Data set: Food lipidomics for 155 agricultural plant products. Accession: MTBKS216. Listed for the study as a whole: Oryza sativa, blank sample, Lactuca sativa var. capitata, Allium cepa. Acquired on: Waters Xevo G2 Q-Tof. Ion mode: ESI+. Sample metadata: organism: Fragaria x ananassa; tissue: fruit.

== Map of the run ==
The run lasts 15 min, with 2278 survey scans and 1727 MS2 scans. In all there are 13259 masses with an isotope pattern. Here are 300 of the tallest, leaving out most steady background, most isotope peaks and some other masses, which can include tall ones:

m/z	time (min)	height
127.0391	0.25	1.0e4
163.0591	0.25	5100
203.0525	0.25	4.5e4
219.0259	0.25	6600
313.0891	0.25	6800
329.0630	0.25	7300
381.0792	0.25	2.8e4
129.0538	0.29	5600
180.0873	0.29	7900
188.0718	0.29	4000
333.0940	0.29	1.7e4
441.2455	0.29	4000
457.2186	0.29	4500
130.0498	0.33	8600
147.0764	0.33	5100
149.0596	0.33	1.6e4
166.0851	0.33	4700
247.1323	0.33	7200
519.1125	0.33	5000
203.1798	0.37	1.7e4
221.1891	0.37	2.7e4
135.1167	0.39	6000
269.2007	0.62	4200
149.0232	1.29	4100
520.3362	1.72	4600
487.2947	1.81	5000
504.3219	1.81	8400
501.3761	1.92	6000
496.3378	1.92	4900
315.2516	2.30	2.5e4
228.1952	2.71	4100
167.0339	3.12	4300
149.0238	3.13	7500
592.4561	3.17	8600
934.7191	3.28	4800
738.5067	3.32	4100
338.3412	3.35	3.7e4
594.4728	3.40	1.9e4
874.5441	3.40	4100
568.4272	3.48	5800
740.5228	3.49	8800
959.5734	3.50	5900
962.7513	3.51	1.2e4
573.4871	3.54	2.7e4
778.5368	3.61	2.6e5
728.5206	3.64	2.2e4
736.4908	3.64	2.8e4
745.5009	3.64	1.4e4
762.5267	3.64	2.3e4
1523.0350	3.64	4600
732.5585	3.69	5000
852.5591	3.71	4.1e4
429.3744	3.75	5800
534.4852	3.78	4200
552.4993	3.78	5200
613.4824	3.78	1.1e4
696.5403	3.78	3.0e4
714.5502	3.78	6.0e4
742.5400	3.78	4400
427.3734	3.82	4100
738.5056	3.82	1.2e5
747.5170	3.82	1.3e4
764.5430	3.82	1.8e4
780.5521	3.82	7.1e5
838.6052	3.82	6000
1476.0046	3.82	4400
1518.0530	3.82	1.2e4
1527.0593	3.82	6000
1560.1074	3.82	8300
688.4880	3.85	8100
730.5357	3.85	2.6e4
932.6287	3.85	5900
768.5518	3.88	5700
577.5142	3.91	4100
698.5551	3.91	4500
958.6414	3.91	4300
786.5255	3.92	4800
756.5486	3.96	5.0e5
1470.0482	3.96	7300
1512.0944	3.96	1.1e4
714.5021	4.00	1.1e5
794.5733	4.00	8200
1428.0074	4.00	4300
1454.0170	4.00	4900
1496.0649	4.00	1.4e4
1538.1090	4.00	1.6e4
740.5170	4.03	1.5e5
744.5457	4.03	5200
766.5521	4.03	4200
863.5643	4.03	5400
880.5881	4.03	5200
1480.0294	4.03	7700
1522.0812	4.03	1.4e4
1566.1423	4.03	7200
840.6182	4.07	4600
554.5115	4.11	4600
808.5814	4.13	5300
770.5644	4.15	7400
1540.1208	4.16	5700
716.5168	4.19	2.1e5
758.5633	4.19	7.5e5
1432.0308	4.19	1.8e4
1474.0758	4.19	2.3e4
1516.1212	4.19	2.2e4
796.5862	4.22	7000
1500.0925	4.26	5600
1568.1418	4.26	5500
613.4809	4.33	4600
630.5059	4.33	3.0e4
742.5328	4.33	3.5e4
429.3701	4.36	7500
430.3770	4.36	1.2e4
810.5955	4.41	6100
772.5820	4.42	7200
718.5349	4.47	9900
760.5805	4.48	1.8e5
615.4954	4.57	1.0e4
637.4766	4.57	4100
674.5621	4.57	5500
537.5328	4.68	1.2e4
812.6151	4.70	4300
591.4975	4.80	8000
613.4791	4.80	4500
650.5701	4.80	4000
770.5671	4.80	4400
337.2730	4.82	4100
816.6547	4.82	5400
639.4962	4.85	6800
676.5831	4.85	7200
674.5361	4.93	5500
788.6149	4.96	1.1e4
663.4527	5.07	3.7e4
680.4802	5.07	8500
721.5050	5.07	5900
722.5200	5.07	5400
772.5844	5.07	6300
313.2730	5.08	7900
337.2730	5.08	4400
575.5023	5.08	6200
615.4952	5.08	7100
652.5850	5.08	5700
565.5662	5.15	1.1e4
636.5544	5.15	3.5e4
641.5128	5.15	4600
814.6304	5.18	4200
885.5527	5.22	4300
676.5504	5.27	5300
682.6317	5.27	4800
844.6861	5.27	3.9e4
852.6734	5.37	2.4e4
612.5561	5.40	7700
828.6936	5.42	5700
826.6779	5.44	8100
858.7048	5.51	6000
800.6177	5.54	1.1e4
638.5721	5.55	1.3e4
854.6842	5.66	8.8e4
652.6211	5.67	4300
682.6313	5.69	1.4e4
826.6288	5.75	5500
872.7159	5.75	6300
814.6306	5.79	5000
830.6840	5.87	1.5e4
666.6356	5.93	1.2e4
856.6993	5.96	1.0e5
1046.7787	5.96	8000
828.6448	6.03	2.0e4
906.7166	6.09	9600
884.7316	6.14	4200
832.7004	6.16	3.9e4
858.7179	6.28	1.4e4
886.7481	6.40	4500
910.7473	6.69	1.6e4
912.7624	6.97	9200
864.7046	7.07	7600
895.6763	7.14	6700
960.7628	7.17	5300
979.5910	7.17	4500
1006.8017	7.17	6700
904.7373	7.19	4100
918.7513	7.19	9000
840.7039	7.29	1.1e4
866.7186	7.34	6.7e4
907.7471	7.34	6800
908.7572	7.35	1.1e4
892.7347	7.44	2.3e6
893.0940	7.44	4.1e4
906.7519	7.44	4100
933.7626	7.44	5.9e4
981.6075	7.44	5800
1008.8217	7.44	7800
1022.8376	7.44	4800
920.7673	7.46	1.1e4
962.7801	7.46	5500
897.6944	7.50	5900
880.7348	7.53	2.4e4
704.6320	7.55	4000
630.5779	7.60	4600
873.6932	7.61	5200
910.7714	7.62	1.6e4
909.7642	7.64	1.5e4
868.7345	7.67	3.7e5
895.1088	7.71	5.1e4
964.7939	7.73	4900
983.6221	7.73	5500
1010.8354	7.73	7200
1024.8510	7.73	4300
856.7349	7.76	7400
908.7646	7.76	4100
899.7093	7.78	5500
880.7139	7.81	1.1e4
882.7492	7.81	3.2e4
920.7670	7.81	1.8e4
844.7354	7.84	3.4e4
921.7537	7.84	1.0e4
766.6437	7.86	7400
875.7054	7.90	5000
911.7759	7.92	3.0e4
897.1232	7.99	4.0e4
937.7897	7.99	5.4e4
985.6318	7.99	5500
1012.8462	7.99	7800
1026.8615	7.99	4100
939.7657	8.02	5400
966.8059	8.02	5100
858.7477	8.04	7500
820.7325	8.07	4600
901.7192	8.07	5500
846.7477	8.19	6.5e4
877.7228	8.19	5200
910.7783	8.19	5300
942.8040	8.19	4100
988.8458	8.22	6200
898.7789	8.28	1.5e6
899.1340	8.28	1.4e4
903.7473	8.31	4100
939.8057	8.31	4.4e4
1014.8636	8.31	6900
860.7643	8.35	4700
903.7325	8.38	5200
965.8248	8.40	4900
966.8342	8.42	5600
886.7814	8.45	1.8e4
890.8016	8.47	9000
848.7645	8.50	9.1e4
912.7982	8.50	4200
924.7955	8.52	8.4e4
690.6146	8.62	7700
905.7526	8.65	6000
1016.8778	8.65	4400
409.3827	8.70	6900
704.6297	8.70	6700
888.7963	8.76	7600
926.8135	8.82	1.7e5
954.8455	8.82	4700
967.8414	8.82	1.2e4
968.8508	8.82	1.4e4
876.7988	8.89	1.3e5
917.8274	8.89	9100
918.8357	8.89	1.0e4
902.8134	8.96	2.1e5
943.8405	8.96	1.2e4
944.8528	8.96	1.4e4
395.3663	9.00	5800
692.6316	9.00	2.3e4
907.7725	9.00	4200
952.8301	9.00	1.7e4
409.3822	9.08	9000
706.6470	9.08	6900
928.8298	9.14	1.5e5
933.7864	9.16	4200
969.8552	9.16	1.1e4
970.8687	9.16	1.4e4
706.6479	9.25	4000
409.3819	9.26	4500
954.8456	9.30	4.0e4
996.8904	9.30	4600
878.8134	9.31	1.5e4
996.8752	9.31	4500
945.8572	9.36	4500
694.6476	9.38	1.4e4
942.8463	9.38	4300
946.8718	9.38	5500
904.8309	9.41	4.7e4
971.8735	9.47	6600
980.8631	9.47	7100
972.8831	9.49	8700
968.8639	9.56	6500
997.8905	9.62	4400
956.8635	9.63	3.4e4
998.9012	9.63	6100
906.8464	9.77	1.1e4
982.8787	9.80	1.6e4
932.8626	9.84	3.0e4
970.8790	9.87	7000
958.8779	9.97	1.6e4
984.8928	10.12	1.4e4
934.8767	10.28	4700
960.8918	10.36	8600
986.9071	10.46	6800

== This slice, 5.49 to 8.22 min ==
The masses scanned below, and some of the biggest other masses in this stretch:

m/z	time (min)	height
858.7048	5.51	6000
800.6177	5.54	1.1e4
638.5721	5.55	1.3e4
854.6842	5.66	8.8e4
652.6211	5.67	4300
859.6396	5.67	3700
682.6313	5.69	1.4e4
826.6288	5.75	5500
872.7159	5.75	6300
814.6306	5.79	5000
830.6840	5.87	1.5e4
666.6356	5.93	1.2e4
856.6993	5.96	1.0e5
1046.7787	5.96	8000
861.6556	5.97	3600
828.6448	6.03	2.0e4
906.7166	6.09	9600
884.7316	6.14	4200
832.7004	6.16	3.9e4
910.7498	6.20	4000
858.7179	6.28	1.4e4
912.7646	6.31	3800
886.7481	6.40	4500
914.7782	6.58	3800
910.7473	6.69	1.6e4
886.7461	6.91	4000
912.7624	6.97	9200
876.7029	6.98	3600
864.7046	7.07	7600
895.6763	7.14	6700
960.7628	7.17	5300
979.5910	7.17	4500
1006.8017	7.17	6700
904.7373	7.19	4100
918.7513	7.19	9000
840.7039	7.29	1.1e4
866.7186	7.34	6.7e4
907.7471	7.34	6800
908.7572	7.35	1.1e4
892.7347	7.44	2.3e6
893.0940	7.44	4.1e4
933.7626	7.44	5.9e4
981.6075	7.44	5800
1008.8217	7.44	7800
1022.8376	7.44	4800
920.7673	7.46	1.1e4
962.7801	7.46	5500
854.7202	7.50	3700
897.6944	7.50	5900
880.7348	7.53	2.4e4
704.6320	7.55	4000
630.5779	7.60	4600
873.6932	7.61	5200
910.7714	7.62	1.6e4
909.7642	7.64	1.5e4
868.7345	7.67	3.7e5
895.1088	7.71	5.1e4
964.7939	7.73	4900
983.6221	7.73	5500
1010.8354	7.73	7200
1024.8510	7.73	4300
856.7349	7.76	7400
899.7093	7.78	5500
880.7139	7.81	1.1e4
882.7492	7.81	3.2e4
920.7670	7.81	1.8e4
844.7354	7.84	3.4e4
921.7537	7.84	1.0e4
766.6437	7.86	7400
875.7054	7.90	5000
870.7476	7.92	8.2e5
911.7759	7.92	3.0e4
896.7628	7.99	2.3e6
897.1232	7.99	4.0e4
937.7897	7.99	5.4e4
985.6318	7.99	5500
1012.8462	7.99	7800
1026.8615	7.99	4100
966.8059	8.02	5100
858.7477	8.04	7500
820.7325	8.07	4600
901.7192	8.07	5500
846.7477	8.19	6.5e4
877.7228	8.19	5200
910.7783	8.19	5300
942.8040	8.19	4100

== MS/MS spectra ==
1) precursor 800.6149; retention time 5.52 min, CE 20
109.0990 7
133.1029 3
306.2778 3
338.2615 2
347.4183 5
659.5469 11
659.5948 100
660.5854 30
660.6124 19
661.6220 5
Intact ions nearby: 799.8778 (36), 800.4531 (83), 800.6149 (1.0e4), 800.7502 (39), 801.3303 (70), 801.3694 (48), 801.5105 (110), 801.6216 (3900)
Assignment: phosphatidylethanolamine; PE 40:2; C45H86NO8P; [M+H]+.
Peak formulas, by exact mass:
- 659.5948: C43H79O4+

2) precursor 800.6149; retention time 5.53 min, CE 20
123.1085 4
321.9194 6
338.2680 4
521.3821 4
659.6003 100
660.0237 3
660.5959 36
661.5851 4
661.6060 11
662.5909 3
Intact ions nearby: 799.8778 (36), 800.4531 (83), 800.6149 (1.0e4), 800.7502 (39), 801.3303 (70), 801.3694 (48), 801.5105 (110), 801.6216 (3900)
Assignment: Fragments are those of a phosphatidylethanolamine. Mass fits PE 40:2, C45H86NO8P, as [M+H]+.
Peak formulas, by exact mass:
- 659.6003: C43H79O4+
- 660.5959: C42H78NO4+

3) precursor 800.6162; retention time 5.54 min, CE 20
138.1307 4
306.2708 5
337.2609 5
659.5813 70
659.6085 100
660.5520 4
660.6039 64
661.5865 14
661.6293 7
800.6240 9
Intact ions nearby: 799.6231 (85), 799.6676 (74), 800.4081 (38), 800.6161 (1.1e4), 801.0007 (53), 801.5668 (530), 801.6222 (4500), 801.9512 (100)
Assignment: The ion is C45H87NO8P+. Confidence 0.99.
Peak formulas, by exact mass:
- 659.6085: C40H84O4P+
- 660.5520: C41H74NO5+
- 660.6039: C39H83NO4P+
- 661.5865: C39H82O5P+
- 800.6240: precursor

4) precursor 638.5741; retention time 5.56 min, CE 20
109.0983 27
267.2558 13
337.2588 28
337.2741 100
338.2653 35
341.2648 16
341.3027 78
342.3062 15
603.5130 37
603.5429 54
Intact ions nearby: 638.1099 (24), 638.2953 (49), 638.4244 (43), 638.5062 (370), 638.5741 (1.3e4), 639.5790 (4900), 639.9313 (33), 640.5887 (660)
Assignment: Best ion formula, uncertain: C39H76NO5+. Confidence 0.78.
Peak formulas, by exact mass:
- 337.2741: C21H37O3+
- 338.2653: C20H36NO3+
- 341.2648: C20H37O4+
- 341.3027: C21H41O3+

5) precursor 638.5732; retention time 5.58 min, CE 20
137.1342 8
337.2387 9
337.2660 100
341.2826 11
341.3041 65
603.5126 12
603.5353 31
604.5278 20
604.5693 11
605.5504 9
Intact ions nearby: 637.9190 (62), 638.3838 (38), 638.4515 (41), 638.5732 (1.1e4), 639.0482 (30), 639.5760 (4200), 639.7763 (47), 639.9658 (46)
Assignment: Best ion formula, uncertain: C39H76NO5+. Confidence 0.76. Class: Glycerolipids.
Peak formulas, by exact mass:
- 137.1342: C10H17+
- 337.2387: C20H33O4+
- 341.2826: C24H37O+
- 341.3041: C21H41O3+
- 603.5353: C39H71O4+ (loss of H2O + NH3)
- 604.5278: C38H70NO4+

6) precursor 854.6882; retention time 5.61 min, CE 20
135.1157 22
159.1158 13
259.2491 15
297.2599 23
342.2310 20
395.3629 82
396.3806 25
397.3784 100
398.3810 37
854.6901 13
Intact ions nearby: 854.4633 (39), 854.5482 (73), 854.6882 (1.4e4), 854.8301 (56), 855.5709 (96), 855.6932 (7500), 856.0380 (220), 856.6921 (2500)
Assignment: Best ion formula, uncertain: C53H92NO7+. Confidence 0.76.
Peak formulas, by exact mass:
- 135.1157: C10H15+
- 159.1158: C12H15+
- 297.2599: C22H33+
- 342.2310: C18H32NO5+
- 395.3629: C29H47+
- 396.3806: C25H50NO2+
- 397.3784: C29H49+
- 854.6901: precursor

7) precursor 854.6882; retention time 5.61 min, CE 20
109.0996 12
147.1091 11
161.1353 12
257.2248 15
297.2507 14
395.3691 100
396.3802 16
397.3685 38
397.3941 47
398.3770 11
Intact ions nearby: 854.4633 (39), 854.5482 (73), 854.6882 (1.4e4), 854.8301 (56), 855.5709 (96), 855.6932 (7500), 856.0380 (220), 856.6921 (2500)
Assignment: Best ion formula, uncertain: C53H92NO7+. Confidence 0.59.
Peak formulas, by exact mass:
- 109.0996: C8H13+
- 257.2248: C19H29+
- 395.3691: C29H47+
- 396.3802: C25H50NO2+
- 397.3685: C25H49O3+
- 398.3770: C28H48N+

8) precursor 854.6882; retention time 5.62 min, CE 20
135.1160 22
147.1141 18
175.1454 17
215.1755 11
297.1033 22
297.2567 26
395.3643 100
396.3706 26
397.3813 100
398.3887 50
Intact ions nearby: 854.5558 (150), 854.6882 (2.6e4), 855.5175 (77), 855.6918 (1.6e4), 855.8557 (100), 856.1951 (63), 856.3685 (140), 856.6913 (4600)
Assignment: Tentatively CCCCCCC=CCC=CCCCCCCCC(=O)OCC1OC(OC2CCC3(C)C(=CCC4C3CCC3(C)C(C(C)C=CC(C)C(C)C)CCC43)C2)C(O)C(O)C1O or a related isomer (C53H88O7, [M+NH4]+). Confidence 0.50.
Peak formulas, by exact mass:
- 135.1160: C10H15+
- 297.2567: C22H33+
- 395.3643: C29H47+
- 397.3813: C29H49+

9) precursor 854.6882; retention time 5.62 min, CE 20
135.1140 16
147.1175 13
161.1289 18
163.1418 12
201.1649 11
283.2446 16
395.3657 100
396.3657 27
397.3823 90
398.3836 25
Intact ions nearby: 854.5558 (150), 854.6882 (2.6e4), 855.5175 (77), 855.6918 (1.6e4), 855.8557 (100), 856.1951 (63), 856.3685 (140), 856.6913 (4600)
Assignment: Best ion formula, uncertain: C53H92NO7+. Confidence 0.80.
Peak formulas, by exact mass:
- 147.1175: C11H15+
- 201.1649: C15H21+
- 283.2446: C21H31+
- 395.3657: C29H47+
- 396.3657: C28H46N+
- 397.3823: C29H49+

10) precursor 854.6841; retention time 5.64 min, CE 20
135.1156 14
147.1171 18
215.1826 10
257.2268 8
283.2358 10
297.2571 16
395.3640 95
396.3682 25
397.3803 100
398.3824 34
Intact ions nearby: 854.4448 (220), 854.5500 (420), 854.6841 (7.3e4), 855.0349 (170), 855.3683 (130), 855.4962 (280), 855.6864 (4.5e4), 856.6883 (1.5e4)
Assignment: Best ion formula, uncertain: C53H92NO7+. Confidence 0.87. Class: Steroids and steroid derivatives. This scan alone may not settle the call.
Peak formulas, by exact mass:
- 135.1156: C10H15+
- 147.1171: C11H15+
- 257.2268: C19H29+
- 297.2571: C22H33+
- 395.3640: C29H47+
- 397.3803: C29H49+

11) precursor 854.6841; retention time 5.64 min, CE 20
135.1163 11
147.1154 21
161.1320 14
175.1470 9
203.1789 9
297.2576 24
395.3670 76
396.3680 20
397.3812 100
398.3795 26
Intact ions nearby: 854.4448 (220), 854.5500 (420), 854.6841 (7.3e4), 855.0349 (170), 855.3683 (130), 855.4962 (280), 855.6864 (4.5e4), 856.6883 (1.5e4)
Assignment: The ion is C53H92NO7+. This scan alone may not settle the call. Confidence 0.94.
Peak formulas, by exact mass:
- 135.1163: C10H15+
- 147.1154: C11H15+
- 161.1320: C12H17+
- 175.1470: C13H19+
- 203.1789: C15H23+
- 297.2576: C22H33+
- 395.3670: C29H47+
- 397.3812: C29H49+
- 398.3795: C28H48N+

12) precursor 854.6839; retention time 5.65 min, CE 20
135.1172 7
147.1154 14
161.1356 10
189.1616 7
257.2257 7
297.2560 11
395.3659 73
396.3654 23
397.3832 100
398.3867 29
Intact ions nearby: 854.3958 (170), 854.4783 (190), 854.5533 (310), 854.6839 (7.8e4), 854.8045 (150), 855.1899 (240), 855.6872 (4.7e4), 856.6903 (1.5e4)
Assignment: Best ion formula, uncertain: C53H92NO7+. Confidence 0.87.
Peak formulas, by exact mass:
- 135.1172: C10H15+
- 147.1154: C11H15+
- 189.1616: C14H21+
- 257.2257: C19H29+
- 297.2560: C22H33+
- 395.3659: C29H47+
- 396.3654: C28H46N+
- 397.3832: C29H49+

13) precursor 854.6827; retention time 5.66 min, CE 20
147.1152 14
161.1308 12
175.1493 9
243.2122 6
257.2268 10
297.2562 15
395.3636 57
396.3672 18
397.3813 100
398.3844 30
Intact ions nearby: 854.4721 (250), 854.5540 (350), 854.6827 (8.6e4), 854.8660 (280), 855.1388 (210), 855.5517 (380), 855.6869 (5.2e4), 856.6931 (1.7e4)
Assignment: Tentatively CC=C(CCC(C)C1CCC2C3CC=C4CC(OC5OC(COC(=O)CCCCCCCC=CCC=CCCCCC)C(O)C(O)C5O)CCC4(C)C3CCC12C)C(C)C or a related isomer (C53H88O7, [M+NH4]+). Confidence 0.52. Class: Steroids and steroid derivatives.
Peak formulas, by exact mass:
- 147.1152: C11H15+
- 161.1308: C12H17+
- 175.1493: C13H19+
- 243.2122: C18H27+
- 257.2268: C19H29+
- 297.2562: C22H33+
- 395.3636: C29H47+
- 397.3813: C29H49+

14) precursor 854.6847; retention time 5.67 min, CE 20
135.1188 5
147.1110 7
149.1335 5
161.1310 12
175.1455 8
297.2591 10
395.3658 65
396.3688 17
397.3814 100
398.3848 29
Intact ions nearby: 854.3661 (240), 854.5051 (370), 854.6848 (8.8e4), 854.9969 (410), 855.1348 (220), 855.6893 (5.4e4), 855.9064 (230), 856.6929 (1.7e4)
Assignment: Tentatively CC=C(CCC(C)C1CCC2C3CC=C4CC(OC5OC(COC(=O)CCCCCCCC=CCC=CCCCCC)C(O)C(O)C5O)CCC4(C)C3CCC12C)C(C)C or a related isomer (C53H88O7, [M+NH4]+). Confidence 0.52.
Peak formulas, by exact mass:
- 135.1188: C10H15+
- 149.1335: C11H17+
- 161.1310: C12H17+
- 297.2591: C22H33+
- 395.3658: C29H47+
- 397.3814: C29H49+

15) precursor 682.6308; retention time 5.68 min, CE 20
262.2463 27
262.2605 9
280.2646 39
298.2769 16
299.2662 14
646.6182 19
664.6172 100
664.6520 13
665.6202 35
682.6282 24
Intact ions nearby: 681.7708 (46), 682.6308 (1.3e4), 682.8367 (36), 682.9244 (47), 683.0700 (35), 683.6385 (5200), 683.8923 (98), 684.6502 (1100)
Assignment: C42H84NO5+; most likely C42H83NO5 as [M+H]+. No structure assigned. Confidence 0.78. Class: Sphingolipids.
Peak formulas, by exact mass:
- 280.2646: C18H34NO+
- 298.2769: C18H36NO2+
- 646.6182: C42H80NO3+ (loss of 2 H2O)
- 664.6172: C42H82NO4+ (loss of H2O)
- 682.6282: precursor

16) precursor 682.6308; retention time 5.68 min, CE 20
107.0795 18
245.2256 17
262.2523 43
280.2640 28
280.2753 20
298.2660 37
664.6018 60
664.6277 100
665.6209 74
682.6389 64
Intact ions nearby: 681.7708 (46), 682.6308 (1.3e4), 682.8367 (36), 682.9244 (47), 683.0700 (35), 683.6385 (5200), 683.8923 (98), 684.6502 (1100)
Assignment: Best ion formula, uncertain: C42H84NO5+. Confidence 0.59.
Peak formulas, by exact mass:
- 245.2256: C18H29+
- 262.2523: C18H32N+
- 280.2640: C18H34NO+
- 664.6277: C42H82NO4+ (loss of H2O)
- 682.6389: precursor

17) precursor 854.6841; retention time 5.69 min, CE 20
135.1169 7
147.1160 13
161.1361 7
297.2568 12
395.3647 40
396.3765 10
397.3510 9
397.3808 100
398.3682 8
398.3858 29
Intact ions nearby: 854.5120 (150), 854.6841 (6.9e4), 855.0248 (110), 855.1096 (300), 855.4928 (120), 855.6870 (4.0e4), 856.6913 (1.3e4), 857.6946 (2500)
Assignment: Tentatively CC=C(CCC(C)C1CCC2C3CC=C4CC(OC5OC(COC(=O)CCCCCCCC=CCC=CCCCCC)C(O)C(O)C5O)CCC4(C)C3CCC12C)C(C)C or a related isomer (C53H88O7, [M+NH4]+). Confidence 0.51.
Peak formulas, by exact mass:
- 135.1169: C10H15+
- 147.1160: C11H15+
- 297.2568: C22H33+
- 395.3647: C29H47+
- 397.3510: C28H45O+
- 397.3808: C29H49+

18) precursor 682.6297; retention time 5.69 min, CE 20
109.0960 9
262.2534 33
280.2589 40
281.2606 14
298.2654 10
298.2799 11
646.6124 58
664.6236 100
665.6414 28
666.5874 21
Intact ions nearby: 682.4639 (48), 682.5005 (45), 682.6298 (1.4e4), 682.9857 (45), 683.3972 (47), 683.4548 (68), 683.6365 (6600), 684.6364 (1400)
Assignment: C42H84NO5+; most likely C42H83NO5 as [M+H]+. No structure assigned. Confidence 0.76. Class: Sphingolipids.
Peak formulas, by exact mass:
- 262.2534: C18H32N+
- 646.6124: C42H80NO3+ (loss of 2 H2O)
- 664.6236: C42H82NO4+ (loss of H2O)

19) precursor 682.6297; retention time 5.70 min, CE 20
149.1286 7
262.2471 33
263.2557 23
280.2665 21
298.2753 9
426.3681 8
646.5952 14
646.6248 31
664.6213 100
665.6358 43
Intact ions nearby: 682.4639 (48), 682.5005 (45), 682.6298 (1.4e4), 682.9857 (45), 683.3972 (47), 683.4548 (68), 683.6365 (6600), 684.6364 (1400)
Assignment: Best ion formula, uncertain: C42H84NO5+. Confidence 0.80.
Peak formulas, by exact mass:
- 280.2665: C18H34NO+
- 298.2753: C18H36NO2+
- 664.6213: C42H82NO4+ (loss of H2O)

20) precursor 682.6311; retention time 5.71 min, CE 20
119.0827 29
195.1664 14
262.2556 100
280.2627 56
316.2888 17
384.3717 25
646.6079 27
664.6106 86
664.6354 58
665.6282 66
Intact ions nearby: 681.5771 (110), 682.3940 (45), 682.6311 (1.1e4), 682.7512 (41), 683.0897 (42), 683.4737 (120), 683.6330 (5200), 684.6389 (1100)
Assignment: A weak lead: Cer 42:1;O4, C42H83NO5, [M+H]+. Confidence 0.56.
Peak formulas, by exact mass:
- 262.2556: C18H32N+
- 280.2627: C18H34NO+
- 646.6079: C42H80NO3+ (loss of 2 H2O)

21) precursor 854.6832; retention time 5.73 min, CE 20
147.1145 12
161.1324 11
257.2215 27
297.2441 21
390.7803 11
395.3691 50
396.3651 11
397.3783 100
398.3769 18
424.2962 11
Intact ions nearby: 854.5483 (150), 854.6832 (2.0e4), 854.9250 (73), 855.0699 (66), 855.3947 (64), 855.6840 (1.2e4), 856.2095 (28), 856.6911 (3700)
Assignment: Likely CCCCCC=CCC=CCCCCCCCC(=O)OCC1OC(OC2CCC3(C)C(=CCC4C3CCC3(C)C(C(C)C=CC(CC)C(C)C)CCC43)C2)C(O)C(O)C1O or a close isomer (C53H88O7, [M+NH4]+). Confidence 0.82.
Peak formulas, by exact mass:
- 161.1324: C12H17+
- 297.2441: C18H33O3+
- 395.3691: C29H47+
- 396.3651: C28H46N+
- 397.3783: C29H49+
- 398.3769: C28H48N+

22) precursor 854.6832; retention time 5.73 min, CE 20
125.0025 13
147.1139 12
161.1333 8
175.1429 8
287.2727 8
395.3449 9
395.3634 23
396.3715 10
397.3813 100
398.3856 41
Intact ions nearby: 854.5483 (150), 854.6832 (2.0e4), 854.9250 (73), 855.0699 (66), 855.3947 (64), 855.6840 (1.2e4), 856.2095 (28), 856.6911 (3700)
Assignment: C53H92NO7+; most likely C53H88O7 as [M+NH4]+. No structure assigned. Confidence 0.88.
Peak formulas, by exact mass:
- 161.1333: C12H17+
- 287.2727: C21H35+
- 395.3634: C29H47+
- 397.3813: C29H49+
Candidates for C53H88O7 [M+NH4]+, with the chance of each:
- CCCCCC=CCC=CCC=CCCCCC(=O)OCC1OC(OC2CCC3(C)C(=CCC4C3CCC3(C)C(C(C)CCC(CC)C(C)C)CCC43)C2)C(O)C(O)C1O (in silico): 15%
- other: 85%

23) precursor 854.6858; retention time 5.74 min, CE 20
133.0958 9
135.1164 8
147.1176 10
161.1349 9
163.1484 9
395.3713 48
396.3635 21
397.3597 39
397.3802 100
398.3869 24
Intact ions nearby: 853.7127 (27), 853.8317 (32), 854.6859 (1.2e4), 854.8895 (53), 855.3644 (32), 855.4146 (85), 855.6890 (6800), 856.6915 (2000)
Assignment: Best ion formula, uncertain: C53H92NO7+. Confidence 0.79. Class: Steroids and steroid derivatives.
Peak formulas, by exact mass:
- 135.1164: C10H15+
- 147.1176: C11H15+
- 163.1484: C12H19+
- 395.3713: C29H47+
- 396.3635: C28H46N+
- 397.3802: C29H49+

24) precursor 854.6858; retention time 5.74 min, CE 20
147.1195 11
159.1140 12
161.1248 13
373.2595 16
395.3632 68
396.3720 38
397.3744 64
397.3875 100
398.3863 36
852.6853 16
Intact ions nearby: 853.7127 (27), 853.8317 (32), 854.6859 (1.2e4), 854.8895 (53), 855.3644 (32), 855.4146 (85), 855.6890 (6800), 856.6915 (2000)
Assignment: Best ion formula, uncertain: C53H92NO7+. Confidence 0.76.
Peak formulas, by exact mass:
- 373.2595: C20H37O6+
- 395.3632: C29H47+
- 397.3875: C29H49+

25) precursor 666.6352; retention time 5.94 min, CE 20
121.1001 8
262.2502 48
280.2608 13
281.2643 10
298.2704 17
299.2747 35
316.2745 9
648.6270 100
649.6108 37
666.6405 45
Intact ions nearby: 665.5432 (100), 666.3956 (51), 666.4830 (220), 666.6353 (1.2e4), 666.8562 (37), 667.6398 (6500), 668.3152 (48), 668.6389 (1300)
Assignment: C42H84NO4+; most likely C42H83NO4 as [M+H]+. No structure assigned. Confidence 0.98.
Peak formulas, by exact mass:
- 121.1001: C9H13+
- 262.2502: C18H32N+
- 280.2608: C18H34NO+
- 299.2747: C22H35+
- 648.6270: C42H82NO3+ (loss of H2O)
- 649.6108: C42H81O4+ (loss of NH3)
- 666.6405: precursor

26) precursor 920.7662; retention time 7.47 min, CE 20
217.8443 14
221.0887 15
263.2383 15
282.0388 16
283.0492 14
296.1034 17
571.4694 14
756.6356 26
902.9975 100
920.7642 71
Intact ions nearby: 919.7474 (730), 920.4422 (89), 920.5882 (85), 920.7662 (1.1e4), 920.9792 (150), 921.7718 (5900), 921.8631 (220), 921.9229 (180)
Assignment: Best ion formula, uncertain: C59H102NO6+.

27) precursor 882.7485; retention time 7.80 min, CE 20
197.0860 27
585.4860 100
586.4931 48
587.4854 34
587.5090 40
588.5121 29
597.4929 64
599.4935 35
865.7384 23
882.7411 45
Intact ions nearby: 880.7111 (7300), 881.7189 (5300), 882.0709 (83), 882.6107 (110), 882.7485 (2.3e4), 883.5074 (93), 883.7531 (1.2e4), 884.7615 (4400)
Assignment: The ion is C56H100NO6+. Confidence 0.99. Class: Glycerolipids.
Peak formulas, by exact mass:
- 585.4860: C38H65O4+
- 587.5090: C38H67O4+
- 597.4929: C39H65O4+
- 865.7384: C56H97O6+ (loss of NH3)

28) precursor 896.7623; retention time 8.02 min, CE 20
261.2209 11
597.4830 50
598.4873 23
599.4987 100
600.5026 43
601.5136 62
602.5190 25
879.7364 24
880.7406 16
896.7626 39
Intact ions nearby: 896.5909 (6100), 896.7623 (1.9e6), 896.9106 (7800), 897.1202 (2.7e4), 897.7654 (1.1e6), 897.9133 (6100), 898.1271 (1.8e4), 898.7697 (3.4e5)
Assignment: The ion is C57H102NO6+. Confidence 1.00. Class: Glycerolipids.
Peak formulas, by exact mass:
- 261.2209: C18H29O+
- 597.4830: C39H65O4+
- 599.4987: C39H67O4+
- 601.5136: C39H69O4+
- 879.7364: C57H99O6+ (loss of NH3)
- 880.7406: C56H98NO6+ (loss of CH4)
- 896.7626: precursor

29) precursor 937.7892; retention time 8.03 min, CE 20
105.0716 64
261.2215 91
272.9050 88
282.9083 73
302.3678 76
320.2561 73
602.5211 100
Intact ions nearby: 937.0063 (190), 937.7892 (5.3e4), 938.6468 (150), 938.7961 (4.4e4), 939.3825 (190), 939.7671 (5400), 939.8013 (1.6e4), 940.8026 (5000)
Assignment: The ion is C59H105N2O6+. This ion alone may not settle the call. Confidence 0.94.
Peak formulas, by exact mass:
- 105.0716: C8H9+
- 261.2215: C18H29O+

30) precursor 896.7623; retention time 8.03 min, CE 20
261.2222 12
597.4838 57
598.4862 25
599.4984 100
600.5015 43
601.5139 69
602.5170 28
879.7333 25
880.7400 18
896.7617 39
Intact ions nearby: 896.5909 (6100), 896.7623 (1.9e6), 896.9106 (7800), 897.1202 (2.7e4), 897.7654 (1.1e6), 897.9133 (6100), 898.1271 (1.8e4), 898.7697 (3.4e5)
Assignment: The ion is C57H102NO6+. Confidence 1.00.
Peak formulas, by exact mass:
- 261.2222: C18H29O+
- 597.4838: C39H65O4+
- 599.4984: C39H67O4+
- 601.5139: C39H69O4+
- 880.7400: C56H98NO6+ (loss of CH4)
- 896.7617: precursor

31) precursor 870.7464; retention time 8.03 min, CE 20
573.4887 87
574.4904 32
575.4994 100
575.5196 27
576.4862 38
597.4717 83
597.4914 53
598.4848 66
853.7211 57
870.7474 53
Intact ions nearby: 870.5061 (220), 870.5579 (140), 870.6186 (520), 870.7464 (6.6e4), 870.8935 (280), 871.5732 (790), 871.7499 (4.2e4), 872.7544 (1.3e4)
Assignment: The ion is C55H100NO6+. Confidence 0.99.
Peak formulas, by exact mass:
- 573.4887: C37H65O4+
- 575.4994: C37H67O4+
- 575.5196: C34H71O6+
- 597.4914: C39H65O4+
- 598.4848: C38H64NO4+
- 853.7211: C55H97O6+ (loss of NH3)
- 870.7474: precursor

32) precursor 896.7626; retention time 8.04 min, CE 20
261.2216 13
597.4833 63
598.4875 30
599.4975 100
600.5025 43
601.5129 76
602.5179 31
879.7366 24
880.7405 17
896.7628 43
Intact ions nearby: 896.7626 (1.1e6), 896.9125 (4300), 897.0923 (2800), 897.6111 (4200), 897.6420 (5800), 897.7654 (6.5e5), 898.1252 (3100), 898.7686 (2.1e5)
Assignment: The ion is C57H102NO6+. Confidence 1.00. Class: Glycerolipids.
Peak formulas, by exact mass:
- 261.2216: C18H29O+
- 597.4833: C39H65O4+
- 599.4975: C39H67O4+
- 601.5129: C39H69O4+
- 879.7366: C57H99O6+ (loss of NH3)
- 880.7405: C56H98NO6+ (loss of CH4)
- 896.7628: precursor

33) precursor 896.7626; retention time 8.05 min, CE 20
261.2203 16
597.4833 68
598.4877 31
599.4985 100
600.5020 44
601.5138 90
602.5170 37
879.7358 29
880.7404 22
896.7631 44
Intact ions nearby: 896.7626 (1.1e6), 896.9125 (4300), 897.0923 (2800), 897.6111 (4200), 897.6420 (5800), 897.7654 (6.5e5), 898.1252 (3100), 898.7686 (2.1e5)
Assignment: The ion is C57H102NO6+. Confidence 1.00.
Peak formulas, by exact mass:
- 261.2203: C18H29O+
- 597.4833: C39H65O4+
- 599.4985: C39H67O4+
- 601.5138: C39H69O4+
- 879.7358: C57H99O6+ (loss of NH3)
- 880.7404: C56H98NO6+ (loss of CH4)
- 896.7631: precursor

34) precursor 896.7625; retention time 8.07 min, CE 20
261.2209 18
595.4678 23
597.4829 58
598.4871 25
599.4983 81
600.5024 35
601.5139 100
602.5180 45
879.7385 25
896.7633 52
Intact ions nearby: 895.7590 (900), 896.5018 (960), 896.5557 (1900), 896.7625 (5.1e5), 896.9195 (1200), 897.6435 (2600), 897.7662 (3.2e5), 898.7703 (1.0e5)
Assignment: The ion is C57H102NO6+. Confidence 1.00. Class: Glycerolipids.
Peak formulas, by exact mass:
- 261.2209: C18H29O+
- 595.4678: C39H63O4+
- 597.4829: C39H65O4+
- 599.4983: C39H67O4+
- 601.5139: C39H69O4+
- 879.7385: C57H99O6+ (loss of NH3)
- 896.7633: precursor

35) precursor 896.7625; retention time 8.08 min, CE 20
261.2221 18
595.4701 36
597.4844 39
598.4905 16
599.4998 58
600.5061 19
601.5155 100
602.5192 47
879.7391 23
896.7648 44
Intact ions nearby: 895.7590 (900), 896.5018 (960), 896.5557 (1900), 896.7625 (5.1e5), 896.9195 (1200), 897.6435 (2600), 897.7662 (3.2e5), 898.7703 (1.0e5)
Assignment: The ion is C57H102NO6+. Confidence 0.99. Class: Glycerolipids.
Peak formulas, by exact mass:
- 261.2221: C18H29O+
- 595.4701: C39H63O4+
- 597.4844: C39H65O4+
- 599.4998: C39H67O4+
- 601.5155: C39H69O4+
- 879.7391: C57H99O6+ (loss of NH3)
- 896.7648: precursor

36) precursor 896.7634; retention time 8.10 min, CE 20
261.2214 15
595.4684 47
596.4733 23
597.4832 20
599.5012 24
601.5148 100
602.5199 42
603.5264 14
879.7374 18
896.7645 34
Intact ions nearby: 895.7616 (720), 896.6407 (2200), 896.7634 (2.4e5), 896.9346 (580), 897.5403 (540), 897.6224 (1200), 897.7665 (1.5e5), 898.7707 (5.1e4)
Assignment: The ion is C57H102NO6+. Confidence 0.99.
Peak formulas, by exact mass:
- 261.2214: C18H29O+
- 595.4684: C39H63O4+
- 597.4832: C39H65O4+
- 599.5012: C39H67O4+
- 601.5148: C39H69O4+
- 879.7374: C57H99O6+ (loss of NH3)
- 896.7645: precursor

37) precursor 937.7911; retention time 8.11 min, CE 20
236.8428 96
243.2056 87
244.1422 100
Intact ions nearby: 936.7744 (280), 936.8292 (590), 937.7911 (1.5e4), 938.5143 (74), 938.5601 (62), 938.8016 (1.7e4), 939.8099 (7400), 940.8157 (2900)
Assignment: The ion is C59H105N2O6+. This ion alone may not settle the call. Confidence 0.97.
Peak formulas, by exact mass:
- 243.2056: C13H27N2O2+

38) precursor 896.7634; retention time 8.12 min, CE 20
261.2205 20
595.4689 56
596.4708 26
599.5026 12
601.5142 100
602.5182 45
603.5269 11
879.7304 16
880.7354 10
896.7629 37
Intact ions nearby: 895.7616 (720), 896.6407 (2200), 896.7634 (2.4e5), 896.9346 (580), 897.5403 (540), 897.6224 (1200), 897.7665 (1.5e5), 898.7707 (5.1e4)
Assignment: The ion is C57H102NO6+. Confidence 0.99.
Peak formulas, by exact mass:
- 261.2205: C18H29O+
- 595.4689: C39H63O4+
- 599.5026: C39H67O4+
- 601.5142: C39H69O4+
- 880.7354: C56H98NO6+ (loss of CH4)
- 896.7629: precursor

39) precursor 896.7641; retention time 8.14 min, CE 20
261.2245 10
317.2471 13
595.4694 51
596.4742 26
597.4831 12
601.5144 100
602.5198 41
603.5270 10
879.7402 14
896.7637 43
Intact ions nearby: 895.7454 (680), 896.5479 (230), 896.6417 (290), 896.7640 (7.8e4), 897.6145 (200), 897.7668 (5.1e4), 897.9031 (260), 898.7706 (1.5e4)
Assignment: The ion is C57H102NO6+. Confidence 0.99.
Peak formulas, by exact mass:
- 317.2471: C21H33O2+
- 595.4694: C39H63O4+
- 596.4742: C38H62NO4+
- 597.4831: C39H65O4+
- 601.5144: C39H69O4+
- 879.7402: C57H99O6+ (loss of NH3)
- 896.7637: precursor

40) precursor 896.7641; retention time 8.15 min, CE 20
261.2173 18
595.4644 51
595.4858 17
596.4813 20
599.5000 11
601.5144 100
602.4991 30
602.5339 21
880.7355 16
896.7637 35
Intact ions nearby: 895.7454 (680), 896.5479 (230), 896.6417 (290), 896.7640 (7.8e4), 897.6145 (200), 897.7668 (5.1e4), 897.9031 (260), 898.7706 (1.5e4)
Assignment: The ion is C57H102NO6+. Confidence 0.99.
Peak formulas, by exact mass:
- 599.5000: C39H67O4+
- 601.5144: C39H69O4+
- 602.5339: C35H72NO6+
- 880.7355: C56H98NO6+ (loss of CH4)
- 896.7637: precursor

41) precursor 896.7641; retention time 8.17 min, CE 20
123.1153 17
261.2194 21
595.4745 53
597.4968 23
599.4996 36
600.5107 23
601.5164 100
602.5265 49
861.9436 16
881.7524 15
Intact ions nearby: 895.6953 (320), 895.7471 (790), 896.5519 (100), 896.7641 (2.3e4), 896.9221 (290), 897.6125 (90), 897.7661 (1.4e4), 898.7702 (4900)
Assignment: The ion is C57H102NO6+. Confidence 0.99.
Peak formulas, by exact mass:
- 123.1153: C9H15+
- 261.2194: C18H29O+
- 595.4745: C39H63O4+
- 599.4996: C39H67O4+
- 601.5164: C39H69O4+

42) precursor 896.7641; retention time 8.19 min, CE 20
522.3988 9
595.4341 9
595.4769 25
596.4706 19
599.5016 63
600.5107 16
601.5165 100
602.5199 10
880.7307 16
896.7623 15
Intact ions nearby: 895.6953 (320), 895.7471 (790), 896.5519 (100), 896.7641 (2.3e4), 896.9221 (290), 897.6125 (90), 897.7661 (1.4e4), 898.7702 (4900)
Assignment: triacylglycerol; TG 54:6; C57H98O6; [M+NH4]+.
Peak formulas, by exact mass:
- 595.4769: C39H63O4+
- 596.4706: C38H62NO4+
- 599.5016: C39H67O4+
- 601.5165: C39H69O4+
- 880.7307: C56H98NO6+ (loss of CH4)
- 896.7623: precursor

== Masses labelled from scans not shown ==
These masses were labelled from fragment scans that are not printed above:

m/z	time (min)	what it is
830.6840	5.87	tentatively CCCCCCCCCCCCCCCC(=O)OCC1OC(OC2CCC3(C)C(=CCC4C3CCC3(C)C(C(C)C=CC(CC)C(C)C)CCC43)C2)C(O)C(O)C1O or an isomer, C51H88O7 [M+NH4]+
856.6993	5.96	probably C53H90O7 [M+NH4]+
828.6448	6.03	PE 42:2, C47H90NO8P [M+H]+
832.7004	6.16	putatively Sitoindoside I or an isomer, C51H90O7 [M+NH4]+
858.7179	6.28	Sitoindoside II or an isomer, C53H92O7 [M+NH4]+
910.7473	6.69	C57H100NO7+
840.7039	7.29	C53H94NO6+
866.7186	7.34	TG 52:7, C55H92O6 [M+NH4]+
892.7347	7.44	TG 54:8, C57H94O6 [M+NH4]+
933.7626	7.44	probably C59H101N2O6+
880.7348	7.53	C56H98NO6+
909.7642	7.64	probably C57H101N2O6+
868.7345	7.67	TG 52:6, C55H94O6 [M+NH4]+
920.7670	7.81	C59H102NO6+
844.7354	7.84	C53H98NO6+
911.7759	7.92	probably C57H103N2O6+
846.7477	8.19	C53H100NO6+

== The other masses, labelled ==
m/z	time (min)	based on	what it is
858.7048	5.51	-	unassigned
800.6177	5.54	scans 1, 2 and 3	PE 40:2, C45H86NO8P [M+H]+
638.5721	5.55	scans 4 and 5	tentatively C39H76NO5+
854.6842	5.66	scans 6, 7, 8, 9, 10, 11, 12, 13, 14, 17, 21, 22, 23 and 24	likely CCCCCC=CCC=CCCCCCCCC(=O)OCC1OC(OC2CCC3(C)C(=CCC4C3CCC3(C)C(C(C)C=CC(CC)C(C)C)CCC43)C2)C(O)C(O)C1O or an isomer, C53H88O7 [M+NH4]+
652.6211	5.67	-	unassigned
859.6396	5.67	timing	probably [M+Na]+ of the molecule that gives 854.6842 (C53H88O7)
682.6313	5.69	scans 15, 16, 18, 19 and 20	tentatively Cer 42:1;O4, C42H83NO5 [M+H]+
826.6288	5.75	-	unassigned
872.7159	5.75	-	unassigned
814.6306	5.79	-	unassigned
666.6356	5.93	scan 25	probably C42H83NO4 [M+H]+
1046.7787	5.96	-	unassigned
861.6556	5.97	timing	probably [M+Na]+ of the molecule that gives 856.6993 (C53H90O7)
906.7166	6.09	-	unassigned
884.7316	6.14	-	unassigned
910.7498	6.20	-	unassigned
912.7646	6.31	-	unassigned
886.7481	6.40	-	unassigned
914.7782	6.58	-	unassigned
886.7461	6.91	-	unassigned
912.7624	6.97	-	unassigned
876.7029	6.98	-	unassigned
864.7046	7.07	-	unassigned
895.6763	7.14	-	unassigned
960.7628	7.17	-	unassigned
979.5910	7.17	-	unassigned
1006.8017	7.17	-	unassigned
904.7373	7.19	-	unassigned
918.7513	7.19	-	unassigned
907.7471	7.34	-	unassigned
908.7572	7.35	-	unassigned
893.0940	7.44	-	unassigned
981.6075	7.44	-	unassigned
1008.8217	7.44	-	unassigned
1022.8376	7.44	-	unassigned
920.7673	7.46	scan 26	tentatively C59H102NO6+
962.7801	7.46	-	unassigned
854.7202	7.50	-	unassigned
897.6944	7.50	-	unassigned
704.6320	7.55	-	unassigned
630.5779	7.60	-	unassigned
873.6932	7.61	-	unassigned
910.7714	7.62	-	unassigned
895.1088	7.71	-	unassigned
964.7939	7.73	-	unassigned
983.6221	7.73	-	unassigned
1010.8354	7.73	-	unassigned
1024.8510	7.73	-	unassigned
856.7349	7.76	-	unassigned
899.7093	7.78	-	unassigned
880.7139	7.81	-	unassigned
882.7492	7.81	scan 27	C56H100NO6+
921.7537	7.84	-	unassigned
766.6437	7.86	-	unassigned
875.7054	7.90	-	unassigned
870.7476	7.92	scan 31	C55H100NO6+
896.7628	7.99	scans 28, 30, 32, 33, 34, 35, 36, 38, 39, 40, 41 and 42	TG 54:6, C57H98O6 [M+NH4]+
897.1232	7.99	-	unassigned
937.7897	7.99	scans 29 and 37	probably C59H105N2O6+
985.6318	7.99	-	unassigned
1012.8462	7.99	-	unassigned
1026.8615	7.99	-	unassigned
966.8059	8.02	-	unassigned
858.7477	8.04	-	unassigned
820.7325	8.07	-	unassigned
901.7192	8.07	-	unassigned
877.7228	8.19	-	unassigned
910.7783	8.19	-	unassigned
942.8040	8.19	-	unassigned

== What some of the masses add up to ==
- At 5.66 min, 2 masses probably come from one molecule, likely CCCCCC=CCC=CCCCCCCCC(=O)OCC1OC(OC2CCC3(C)C(=CCC4C3CCC3(C)C(C(C)C=CC(CC)C(C)C)CCC43)C2)C(O)C(O)C1O or an isomer (C53H88O7): 854.6842 [M+NH4]+ and 859.6396 [M+Na]+.
- At 5.96 min, 2 masses probably come from one molecule, C53H90O7: 856.6993 [M+NH4]+ and 861.6556 [M+Na]+.